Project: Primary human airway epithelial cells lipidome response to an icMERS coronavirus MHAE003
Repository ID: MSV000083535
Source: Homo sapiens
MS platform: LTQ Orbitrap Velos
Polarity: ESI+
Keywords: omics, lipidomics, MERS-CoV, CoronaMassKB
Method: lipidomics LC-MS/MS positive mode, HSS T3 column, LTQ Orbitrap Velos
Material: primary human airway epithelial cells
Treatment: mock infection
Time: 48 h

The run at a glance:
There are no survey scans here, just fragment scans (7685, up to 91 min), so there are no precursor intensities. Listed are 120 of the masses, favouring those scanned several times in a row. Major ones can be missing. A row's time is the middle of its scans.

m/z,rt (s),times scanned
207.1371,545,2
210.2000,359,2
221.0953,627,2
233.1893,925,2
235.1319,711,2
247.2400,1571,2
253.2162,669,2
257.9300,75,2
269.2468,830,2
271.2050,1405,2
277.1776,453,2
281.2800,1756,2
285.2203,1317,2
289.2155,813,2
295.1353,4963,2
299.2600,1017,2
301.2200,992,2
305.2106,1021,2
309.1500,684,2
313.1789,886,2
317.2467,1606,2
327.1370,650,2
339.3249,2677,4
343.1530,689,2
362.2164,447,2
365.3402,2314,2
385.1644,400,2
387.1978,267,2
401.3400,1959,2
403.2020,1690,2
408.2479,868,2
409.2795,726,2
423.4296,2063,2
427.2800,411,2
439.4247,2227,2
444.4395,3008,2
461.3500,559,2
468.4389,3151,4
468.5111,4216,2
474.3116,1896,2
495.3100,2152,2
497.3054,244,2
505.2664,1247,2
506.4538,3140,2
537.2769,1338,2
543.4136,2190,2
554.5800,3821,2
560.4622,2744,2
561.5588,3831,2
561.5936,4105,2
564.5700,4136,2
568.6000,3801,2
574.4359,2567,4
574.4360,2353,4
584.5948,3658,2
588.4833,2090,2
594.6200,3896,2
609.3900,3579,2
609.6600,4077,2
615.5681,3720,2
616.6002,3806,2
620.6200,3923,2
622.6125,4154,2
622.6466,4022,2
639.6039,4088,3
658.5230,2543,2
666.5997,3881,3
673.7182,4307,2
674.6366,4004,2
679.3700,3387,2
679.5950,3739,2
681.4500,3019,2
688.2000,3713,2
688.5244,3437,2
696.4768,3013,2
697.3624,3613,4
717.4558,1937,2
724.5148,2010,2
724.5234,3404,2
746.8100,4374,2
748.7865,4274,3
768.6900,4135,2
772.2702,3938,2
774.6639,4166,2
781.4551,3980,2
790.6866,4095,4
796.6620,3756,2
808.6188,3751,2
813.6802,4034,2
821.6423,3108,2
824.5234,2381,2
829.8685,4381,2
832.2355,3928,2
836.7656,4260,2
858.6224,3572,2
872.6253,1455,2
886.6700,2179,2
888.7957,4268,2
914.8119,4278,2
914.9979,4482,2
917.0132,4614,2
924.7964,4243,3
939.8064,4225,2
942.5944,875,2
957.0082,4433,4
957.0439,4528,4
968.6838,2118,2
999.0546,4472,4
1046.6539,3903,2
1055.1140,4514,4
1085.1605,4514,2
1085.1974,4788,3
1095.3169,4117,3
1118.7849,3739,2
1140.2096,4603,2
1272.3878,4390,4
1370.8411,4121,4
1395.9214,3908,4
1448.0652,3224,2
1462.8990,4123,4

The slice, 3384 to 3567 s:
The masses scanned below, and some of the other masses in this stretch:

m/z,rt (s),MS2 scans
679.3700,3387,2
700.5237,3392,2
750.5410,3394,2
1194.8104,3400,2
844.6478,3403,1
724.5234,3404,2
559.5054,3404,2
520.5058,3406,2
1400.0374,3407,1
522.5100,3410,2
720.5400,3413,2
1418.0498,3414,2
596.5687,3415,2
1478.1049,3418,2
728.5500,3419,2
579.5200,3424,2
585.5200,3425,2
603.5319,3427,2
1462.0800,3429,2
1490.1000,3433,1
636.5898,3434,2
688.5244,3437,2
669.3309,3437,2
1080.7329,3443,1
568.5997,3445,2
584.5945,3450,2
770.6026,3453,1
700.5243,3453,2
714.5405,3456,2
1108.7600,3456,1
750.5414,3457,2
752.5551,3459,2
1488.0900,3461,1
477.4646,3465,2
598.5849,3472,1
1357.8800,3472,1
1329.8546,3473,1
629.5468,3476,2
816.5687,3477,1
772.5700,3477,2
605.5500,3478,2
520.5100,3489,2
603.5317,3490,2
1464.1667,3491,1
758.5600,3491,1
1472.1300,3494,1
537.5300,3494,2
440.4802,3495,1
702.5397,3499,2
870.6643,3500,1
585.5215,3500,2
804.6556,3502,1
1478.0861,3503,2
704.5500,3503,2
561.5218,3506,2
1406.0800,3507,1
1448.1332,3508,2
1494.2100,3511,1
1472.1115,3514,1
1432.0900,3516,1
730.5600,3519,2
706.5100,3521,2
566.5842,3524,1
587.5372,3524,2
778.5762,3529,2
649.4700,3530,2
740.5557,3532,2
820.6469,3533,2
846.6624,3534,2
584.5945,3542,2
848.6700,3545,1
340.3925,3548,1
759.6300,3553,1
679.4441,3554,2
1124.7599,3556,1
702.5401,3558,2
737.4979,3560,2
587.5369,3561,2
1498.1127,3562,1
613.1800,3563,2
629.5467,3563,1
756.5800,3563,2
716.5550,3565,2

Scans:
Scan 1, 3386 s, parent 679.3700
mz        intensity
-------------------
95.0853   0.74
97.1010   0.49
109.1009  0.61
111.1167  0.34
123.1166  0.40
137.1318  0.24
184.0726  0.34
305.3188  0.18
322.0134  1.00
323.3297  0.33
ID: By mass alone: 137.1318 C10H17+, 123.1166 C9H15+, 111.1167 C8H15+, 109.1009 C8H13+, 97.1010 C7H13+, 95.0853 C7H11+.

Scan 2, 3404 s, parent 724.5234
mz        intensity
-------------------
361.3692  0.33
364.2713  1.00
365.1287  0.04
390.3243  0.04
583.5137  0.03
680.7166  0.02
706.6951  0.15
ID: The ion is C41H75NO7P+. Class: Glycerophospholipids. This scan alone may not settle the call.

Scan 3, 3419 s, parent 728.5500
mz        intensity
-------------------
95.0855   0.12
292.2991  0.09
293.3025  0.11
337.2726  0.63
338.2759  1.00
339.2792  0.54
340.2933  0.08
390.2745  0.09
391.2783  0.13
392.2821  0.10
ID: By mass alone: 95.0855 C7H11+.

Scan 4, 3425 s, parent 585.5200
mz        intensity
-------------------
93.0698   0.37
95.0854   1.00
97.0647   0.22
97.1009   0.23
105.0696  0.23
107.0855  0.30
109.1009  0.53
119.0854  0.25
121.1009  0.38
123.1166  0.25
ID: Best ion formula, uncertain: C39H69O3+. Another ion of the same compound would help confirm this.
Peak formulas, by exact mass:
  93.0698 = C7H9+
  95.0854 = C7H11+
  97.0647 = C6H9O+
  97.1009 = C7H13+
  105.0696 = C8H9+
  107.0855 = C8H11+
  109.1009 = C8H13+
  119.0854 = C9H11+
  121.1009 = C9H13+
  123.1166 = C9H15+

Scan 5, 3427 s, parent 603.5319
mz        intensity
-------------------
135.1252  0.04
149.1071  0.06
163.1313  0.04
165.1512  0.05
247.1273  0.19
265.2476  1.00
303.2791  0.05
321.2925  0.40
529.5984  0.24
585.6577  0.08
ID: Best ion formula, uncertain: C39H71O4+. Some main peaks are unassigned, so the spectrum may be mixed.

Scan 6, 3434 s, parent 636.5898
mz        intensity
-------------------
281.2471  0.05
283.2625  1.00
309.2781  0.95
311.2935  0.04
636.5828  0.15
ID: Ion C40H78NO4+, likely [M]+ of C40H78NO4; structure open. Class: Fatty Acyls.
Peak formulas, by exact mass:
  281.2471 = C18H33O2+
  283.2625 = C18H35O2+
  309.2781 = C20H37O2+
  311.2935 = C20H39O2+
Structure candidates for C40H78NO4 [M]+, most likely first:
  CCCCCCCCC=CCCCCCCCC(=O)OCC[N+](C)(C)CCOC(=O)CCCCCCCCCCCCCCC (in silico): 21%
  other: 79%

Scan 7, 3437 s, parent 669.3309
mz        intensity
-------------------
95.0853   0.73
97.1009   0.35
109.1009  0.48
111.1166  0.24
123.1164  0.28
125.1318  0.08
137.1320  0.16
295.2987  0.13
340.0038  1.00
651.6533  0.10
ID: By mass alone: 137.1320 C10H17+, 125.1318 C9H17+, 123.1164 C9H15+, 111.1166 C8H15+, 109.1009 C8H13+, 97.1009 C7H13+, 95.0853 C7H11+.

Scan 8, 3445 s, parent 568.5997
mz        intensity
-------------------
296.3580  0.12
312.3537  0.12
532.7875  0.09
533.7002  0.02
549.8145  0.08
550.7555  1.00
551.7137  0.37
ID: The ion is C37H78NO2+. This scan alone may not settle the call.

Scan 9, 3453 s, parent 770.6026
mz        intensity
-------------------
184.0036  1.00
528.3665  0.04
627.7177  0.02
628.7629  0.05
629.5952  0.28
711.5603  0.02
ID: Best ion formula, uncertain: C44H85NO7P+.

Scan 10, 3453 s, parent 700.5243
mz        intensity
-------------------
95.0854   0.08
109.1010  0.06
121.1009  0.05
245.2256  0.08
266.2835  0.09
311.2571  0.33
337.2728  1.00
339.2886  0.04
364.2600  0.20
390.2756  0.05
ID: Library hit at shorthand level: PE O-34:3 | C39H74NO7P | [M+H]+.
Peak formulas, by exact mass:
  95.0854 = C7H11+
  109.1010 = C8H13+
  121.1009 = C9H13+
  245.2256 = C18H29+
  266.2835 = C18H36N+
  311.2571 = C19H35O3+
  337.2728 = C21H37O3+
  339.2886 = C21H39O3+
  364.2600 = C18H39NO4P+

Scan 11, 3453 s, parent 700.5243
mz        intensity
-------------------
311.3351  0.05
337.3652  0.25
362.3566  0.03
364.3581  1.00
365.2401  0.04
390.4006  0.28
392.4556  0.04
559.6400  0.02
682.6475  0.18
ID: Probably PE 34:1, C39H76NO8P, as [M+H-H2O]+.
Peak formulas, by exact mass:
  364.3581 = C24H46NO+

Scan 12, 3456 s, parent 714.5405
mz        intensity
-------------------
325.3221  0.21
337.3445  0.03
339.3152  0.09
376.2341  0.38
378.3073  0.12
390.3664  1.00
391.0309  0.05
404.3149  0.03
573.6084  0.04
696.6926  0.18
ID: The ion is C40H77NO7P+. This scan alone may not settle the call. Some main peaks are unassigned, so the spectrum may be mixed.

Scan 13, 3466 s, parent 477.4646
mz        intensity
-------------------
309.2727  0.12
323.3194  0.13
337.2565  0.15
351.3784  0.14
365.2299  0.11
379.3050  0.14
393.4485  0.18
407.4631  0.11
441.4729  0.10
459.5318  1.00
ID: The ion is C32H61O2+. This scan alone may not settle the call. Some main peaks are unassigned, so the spectrum may be mixed.

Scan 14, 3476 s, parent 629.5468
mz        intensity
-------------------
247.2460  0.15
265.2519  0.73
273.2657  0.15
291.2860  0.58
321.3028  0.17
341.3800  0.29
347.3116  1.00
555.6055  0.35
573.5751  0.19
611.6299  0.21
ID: Best ion formula, uncertain: C41H73O4+. Some main peaks are unassigned, so the spectrum may be mixed.

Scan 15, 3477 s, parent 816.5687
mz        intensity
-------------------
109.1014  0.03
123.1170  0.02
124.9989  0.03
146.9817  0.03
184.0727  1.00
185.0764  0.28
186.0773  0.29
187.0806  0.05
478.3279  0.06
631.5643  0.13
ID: [M+H]+ of PS 38:2, C44H82NO10P.
Peak formulas, by exact mass:
  184.0727 = C5H15NO4P+
  478.3279 = C24H49NO6P+
  631.5643 = C41H75O4+

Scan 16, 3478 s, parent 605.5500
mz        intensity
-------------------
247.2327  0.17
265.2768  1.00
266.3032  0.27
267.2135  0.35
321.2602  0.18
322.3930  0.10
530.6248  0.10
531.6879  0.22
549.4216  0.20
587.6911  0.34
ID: The ion is C39H73O4+. This scan alone may not settle the call.

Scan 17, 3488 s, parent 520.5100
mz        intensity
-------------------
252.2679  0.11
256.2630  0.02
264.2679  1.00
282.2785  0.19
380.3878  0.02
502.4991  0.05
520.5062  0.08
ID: Ion C34H66NO2+, likely [M+H-H2O]+ of C34H67NO3; structure open. Class: Sphingolipids.
Peak formulas, by exact mass:
  252.2679 = C17H34N+
  264.2679 = C18H34N+
  282.2785 = C18H36NO+
  502.4991 = C34H64NO+ (loss of H2O)
  520.5062 = C34H66NO2+ (precursor)

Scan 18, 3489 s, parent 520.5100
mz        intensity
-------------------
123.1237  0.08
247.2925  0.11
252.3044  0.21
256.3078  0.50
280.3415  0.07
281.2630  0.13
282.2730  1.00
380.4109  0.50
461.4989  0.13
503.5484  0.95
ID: The ion is C34H66NO2+. This scan alone may not settle the call. Some main peaks are unassigned, so the spectrum may be mixed.

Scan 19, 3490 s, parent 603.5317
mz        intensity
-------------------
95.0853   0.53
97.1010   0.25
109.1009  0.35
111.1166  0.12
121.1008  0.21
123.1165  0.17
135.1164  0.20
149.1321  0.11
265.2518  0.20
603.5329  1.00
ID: Ion C39H71O4+, likely [M+H-H2O]+ of C39H72O5; structure open. Class: Glycerolipids.
Peak formulas, by exact mass:
  95.0853 = C7H11+
  97.1010 = C7H13+
  109.1009 = C8H13+
  111.1166 = C8H15+
  121.1008 = C9H13+
  123.1165 = C9H15+
  135.1164 = C10H15+
  149.1321 = C11H17+
  265.2518 = C18H33O+
  603.5329 = C39H71O4+ (precursor)

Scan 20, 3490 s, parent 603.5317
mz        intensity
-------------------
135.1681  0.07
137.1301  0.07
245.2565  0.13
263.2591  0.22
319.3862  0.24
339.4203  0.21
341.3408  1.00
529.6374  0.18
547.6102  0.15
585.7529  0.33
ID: Best ion formula, uncertain: C39H71O4+.

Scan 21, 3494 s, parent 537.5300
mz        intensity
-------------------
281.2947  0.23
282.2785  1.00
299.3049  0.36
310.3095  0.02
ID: [M+H]+ of C34H68N2O2; probably N-[2-(hexadecanoylamino)ethyl]hexadecanamide, CCCCCCCCCCCCCCCC(=O)NCCNC(=O)CCCCCCCCCCCCCCC or a near isomer. Class: Fatty Acyls.
Peak formulas, by exact mass:
  281.2947 = C18H37N2+
  282.2785 = C18H36NO+
  299.3049 = C18H39N2O+

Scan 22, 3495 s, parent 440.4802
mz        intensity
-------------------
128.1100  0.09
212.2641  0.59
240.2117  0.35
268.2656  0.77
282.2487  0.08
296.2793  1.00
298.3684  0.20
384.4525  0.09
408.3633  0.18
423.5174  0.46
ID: Best ion formula, uncertain: C29H62NO+. Some main peaks are unassigned, so the spectrum may be mixed.

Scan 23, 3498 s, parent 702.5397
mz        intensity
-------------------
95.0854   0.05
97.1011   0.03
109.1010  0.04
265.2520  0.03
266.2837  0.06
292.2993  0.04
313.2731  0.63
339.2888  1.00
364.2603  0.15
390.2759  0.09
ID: The ion is C39H77NO7P+. Class: Glycerophospholipids.
Peak formulas, by exact mass:
  95.0854 = C7H11+
  266.2837 = C18H36N+
  313.2731 = C19H37O3+
  339.2888 = C21H39O3+
  390.2759 = C20H41NO4P+

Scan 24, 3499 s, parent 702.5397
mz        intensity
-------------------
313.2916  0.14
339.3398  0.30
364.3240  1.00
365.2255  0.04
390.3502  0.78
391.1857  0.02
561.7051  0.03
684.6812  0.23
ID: The ion is C39H77NO7P+. Class: Glycerophospholipids. This scan alone may not settle the call.

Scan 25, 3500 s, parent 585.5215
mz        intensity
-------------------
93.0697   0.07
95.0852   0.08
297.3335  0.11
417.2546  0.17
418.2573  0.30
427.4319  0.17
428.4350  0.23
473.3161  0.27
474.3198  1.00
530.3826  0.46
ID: By mass alone: 95.0852 C7H11+, 93.0697 C7H9+.

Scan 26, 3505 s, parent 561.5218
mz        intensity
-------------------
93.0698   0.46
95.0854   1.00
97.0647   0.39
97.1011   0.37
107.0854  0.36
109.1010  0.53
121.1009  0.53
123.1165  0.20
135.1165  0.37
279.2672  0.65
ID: Ion C37H69O3+, likely [M+H]+ of C37H68O3; structure open.
Peak formulas, by exact mass:
  93.0698 = C7H9+
  95.0854 = C7H11+
  97.0647 = C6H9O+
  97.1011 = C7H13+
  107.0854 = C8H11+
  109.1010 = C8H13+
  121.1009 = C9H13+
  123.1165 = C9H15+
  135.1165 = C10H15+
  279.2672 = C19H35O+

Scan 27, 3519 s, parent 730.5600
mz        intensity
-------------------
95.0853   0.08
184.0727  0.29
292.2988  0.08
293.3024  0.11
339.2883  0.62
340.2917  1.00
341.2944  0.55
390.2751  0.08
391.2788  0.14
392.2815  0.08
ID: By mass alone: 95.0853 C7H11+.

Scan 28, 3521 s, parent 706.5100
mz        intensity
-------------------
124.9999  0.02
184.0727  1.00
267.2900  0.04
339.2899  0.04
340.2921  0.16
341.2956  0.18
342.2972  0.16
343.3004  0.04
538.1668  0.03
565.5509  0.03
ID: Best ion formula, uncertain: C39H74NNaO6P+. Another ion of the same compound would help confirm this.
Peak formulas, by exact mass:
  339.2899 = C21H39O3+
  342.2972 = C20H40NO3+

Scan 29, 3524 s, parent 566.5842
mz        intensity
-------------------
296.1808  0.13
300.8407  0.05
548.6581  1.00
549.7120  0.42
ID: Best ion formula, uncertain: C37H76NO2+.

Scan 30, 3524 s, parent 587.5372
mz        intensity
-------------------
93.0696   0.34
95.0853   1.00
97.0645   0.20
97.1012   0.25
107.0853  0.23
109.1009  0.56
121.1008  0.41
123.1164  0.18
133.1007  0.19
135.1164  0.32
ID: Best ion formula, uncertain: C39H71O3+.
Peak formulas, by exact mass:
  93.0696 = C7H9+
  95.0853 = C7H11+
  97.0645 = C6H9O+
  97.1012 = C7H13+
  107.0853 = C8H11+
  109.1009 = C8H13+
  121.1008 = C9H13+
  123.1164 = C9H15+
  133.1007 = C10H13+
  135.1164 = C10H15+

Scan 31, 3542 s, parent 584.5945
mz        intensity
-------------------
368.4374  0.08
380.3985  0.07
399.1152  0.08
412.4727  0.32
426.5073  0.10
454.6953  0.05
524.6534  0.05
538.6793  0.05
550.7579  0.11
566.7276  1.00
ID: Best ion formula, uncertain: C37H78NO3+. This scan alone may not settle the call. Some main peaks are unassigned, so the spectrum may be mixed.

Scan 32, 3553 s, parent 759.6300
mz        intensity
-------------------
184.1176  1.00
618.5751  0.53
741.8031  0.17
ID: Best ion formula, uncertain: C43H88N2O6P+. This scan alone may not settle the call. Some main peaks are unassigned, so the spectrum may be mixed.

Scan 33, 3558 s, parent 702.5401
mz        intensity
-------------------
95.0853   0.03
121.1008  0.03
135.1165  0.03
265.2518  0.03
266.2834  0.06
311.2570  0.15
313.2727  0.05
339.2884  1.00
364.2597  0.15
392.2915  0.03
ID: Ion C39H77NO7P+, likely [M+H]+ of C39H76NO7P; structure open. Class: Glycerophospholipids.
Peak formulas, by exact mass:
  266.2834 = C18H36N+
  311.2570 = C19H35O3+
  313.2727 = C19H37O3+
  339.2884 = C21H39O3+
  364.2597 = C18H39NO4P+

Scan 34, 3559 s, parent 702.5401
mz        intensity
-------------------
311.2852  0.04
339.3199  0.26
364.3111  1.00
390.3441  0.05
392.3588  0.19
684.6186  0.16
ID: Ion C39H77NO7P+, likely [M+H]+ of C39H76NO7P; structure open. This scan alone may not settle the call.

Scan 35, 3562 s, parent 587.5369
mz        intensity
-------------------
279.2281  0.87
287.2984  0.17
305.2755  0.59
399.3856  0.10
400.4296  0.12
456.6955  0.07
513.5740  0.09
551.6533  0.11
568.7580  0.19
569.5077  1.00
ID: Best ion formula, uncertain: C39H71O3+. This scan alone may not settle the call. Some main peaks are unassigned, so the spectrum may be mixed.

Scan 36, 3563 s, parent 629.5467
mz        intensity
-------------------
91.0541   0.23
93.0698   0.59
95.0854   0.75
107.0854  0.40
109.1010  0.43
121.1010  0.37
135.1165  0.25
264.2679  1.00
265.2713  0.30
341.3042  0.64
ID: Ranked ion formulas (unconfirmed): C36H73N2O6+ 0.09. By mass alone: 135.1165 C10H15+, 121.1010 C9H13+, 109.1010 C8H13+, 107.0854 C8H11+, 95.0854 C7H11+, 93.0698 C7H9+, 91.0541 C7H7+. Possible markers: 91.0541 (benzyl or tropylium).

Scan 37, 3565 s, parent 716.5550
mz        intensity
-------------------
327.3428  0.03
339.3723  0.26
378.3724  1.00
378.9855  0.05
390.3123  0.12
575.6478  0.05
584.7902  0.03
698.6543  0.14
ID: The ion is C40H79NO7P+. This scan alone may not settle the call.
Peak formulas, by exact mass:
  378.3724 = C25H48NO+

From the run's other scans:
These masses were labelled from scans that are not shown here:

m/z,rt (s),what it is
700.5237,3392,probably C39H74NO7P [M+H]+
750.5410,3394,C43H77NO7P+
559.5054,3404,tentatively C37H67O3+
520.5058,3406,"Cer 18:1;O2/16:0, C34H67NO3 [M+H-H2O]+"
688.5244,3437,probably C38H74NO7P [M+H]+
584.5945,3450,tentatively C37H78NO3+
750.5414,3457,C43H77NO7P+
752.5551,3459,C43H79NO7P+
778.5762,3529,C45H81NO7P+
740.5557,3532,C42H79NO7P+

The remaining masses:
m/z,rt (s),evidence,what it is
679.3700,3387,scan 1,unassigned
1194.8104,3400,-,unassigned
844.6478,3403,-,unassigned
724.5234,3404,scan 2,probably C41H75NO7P+
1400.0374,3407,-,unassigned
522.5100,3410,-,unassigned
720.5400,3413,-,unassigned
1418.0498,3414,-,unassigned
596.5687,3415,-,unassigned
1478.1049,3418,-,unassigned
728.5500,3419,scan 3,unassigned
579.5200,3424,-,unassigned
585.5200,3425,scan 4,tentatively C39H69O3+
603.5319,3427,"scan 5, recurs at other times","tentatively C39H71O4+ (the spectrum may be mixed) (perhaps background, or a peak's tail)"
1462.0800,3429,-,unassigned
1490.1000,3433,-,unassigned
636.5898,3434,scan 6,probably C40H78NO4 [M]+
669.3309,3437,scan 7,unassigned
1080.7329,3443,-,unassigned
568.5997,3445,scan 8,probably C37H78NO2+
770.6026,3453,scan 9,tentatively C44H85NO7P+
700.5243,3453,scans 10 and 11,"putatively PE O-34:3, C39H74NO7P [M+H]+"
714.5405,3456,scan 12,probably C40H77NO7P+ (the spectrum may be mixed)
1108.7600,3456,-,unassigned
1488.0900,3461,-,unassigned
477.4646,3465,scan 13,probably C32H61O2+ (the spectrum may be mixed)
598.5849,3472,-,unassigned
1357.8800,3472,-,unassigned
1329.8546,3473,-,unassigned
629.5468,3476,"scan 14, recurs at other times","tentatively C41H73O4+ (the spectrum may be mixed) (perhaps background, or a peak's tail)"
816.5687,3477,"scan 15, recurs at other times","PS 38:2, C44H82NO10P [M+H]+ (perhaps background, or a peak's tail)"
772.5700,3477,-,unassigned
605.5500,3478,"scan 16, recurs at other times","probably C39H73O4+ (perhaps background, or a peak's tail)"
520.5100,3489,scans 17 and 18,probably C34H67NO3 [M+H-H2O]+
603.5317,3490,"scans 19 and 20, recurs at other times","probably C39H72O5 [M+H-H2O]+ (perhaps background, or a peak's tail)"
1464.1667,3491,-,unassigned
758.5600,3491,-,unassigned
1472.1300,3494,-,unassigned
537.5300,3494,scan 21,"likely N-[2-(hexadecanoylamino)ethyl]hexadecanamide or an isomer, C34H68N2O2 [M+H]+, usually a lab contaminant"
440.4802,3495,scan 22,tentatively C29H62NO+ (the spectrum may be mixed)
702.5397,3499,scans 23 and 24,C39H77NO7P+
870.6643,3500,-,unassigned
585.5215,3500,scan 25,unassigned
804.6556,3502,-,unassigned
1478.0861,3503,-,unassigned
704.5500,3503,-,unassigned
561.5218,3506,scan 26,probably C37H68O3 [M+H]+
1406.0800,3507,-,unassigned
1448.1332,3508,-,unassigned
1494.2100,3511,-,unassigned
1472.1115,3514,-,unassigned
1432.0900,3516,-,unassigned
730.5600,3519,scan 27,unassigned
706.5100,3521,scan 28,tentatively C39H74NNaO6P+
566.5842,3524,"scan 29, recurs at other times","tentatively C37H76NO2+ (perhaps background, or a peak's tail)"
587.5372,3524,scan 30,tentatively C39H71O3+
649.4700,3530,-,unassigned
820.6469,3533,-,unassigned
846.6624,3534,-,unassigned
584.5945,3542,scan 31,tentatively C37H78NO3+ (the spectrum may be mixed)
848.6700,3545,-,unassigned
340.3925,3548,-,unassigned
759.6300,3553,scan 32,tentatively C43H88N2O6P+ (the spectrum may be mixed)
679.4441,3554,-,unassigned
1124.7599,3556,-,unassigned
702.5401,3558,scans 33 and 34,probably C39H76NO7P [M+H]+
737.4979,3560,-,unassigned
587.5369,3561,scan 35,tentatively C39H71O3+ (the spectrum may be mixed)
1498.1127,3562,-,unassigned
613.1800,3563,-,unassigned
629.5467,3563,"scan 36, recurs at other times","unassigned (perhaps background, or a peak's tail)"
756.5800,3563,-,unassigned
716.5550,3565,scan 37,probably C40H79NO7P+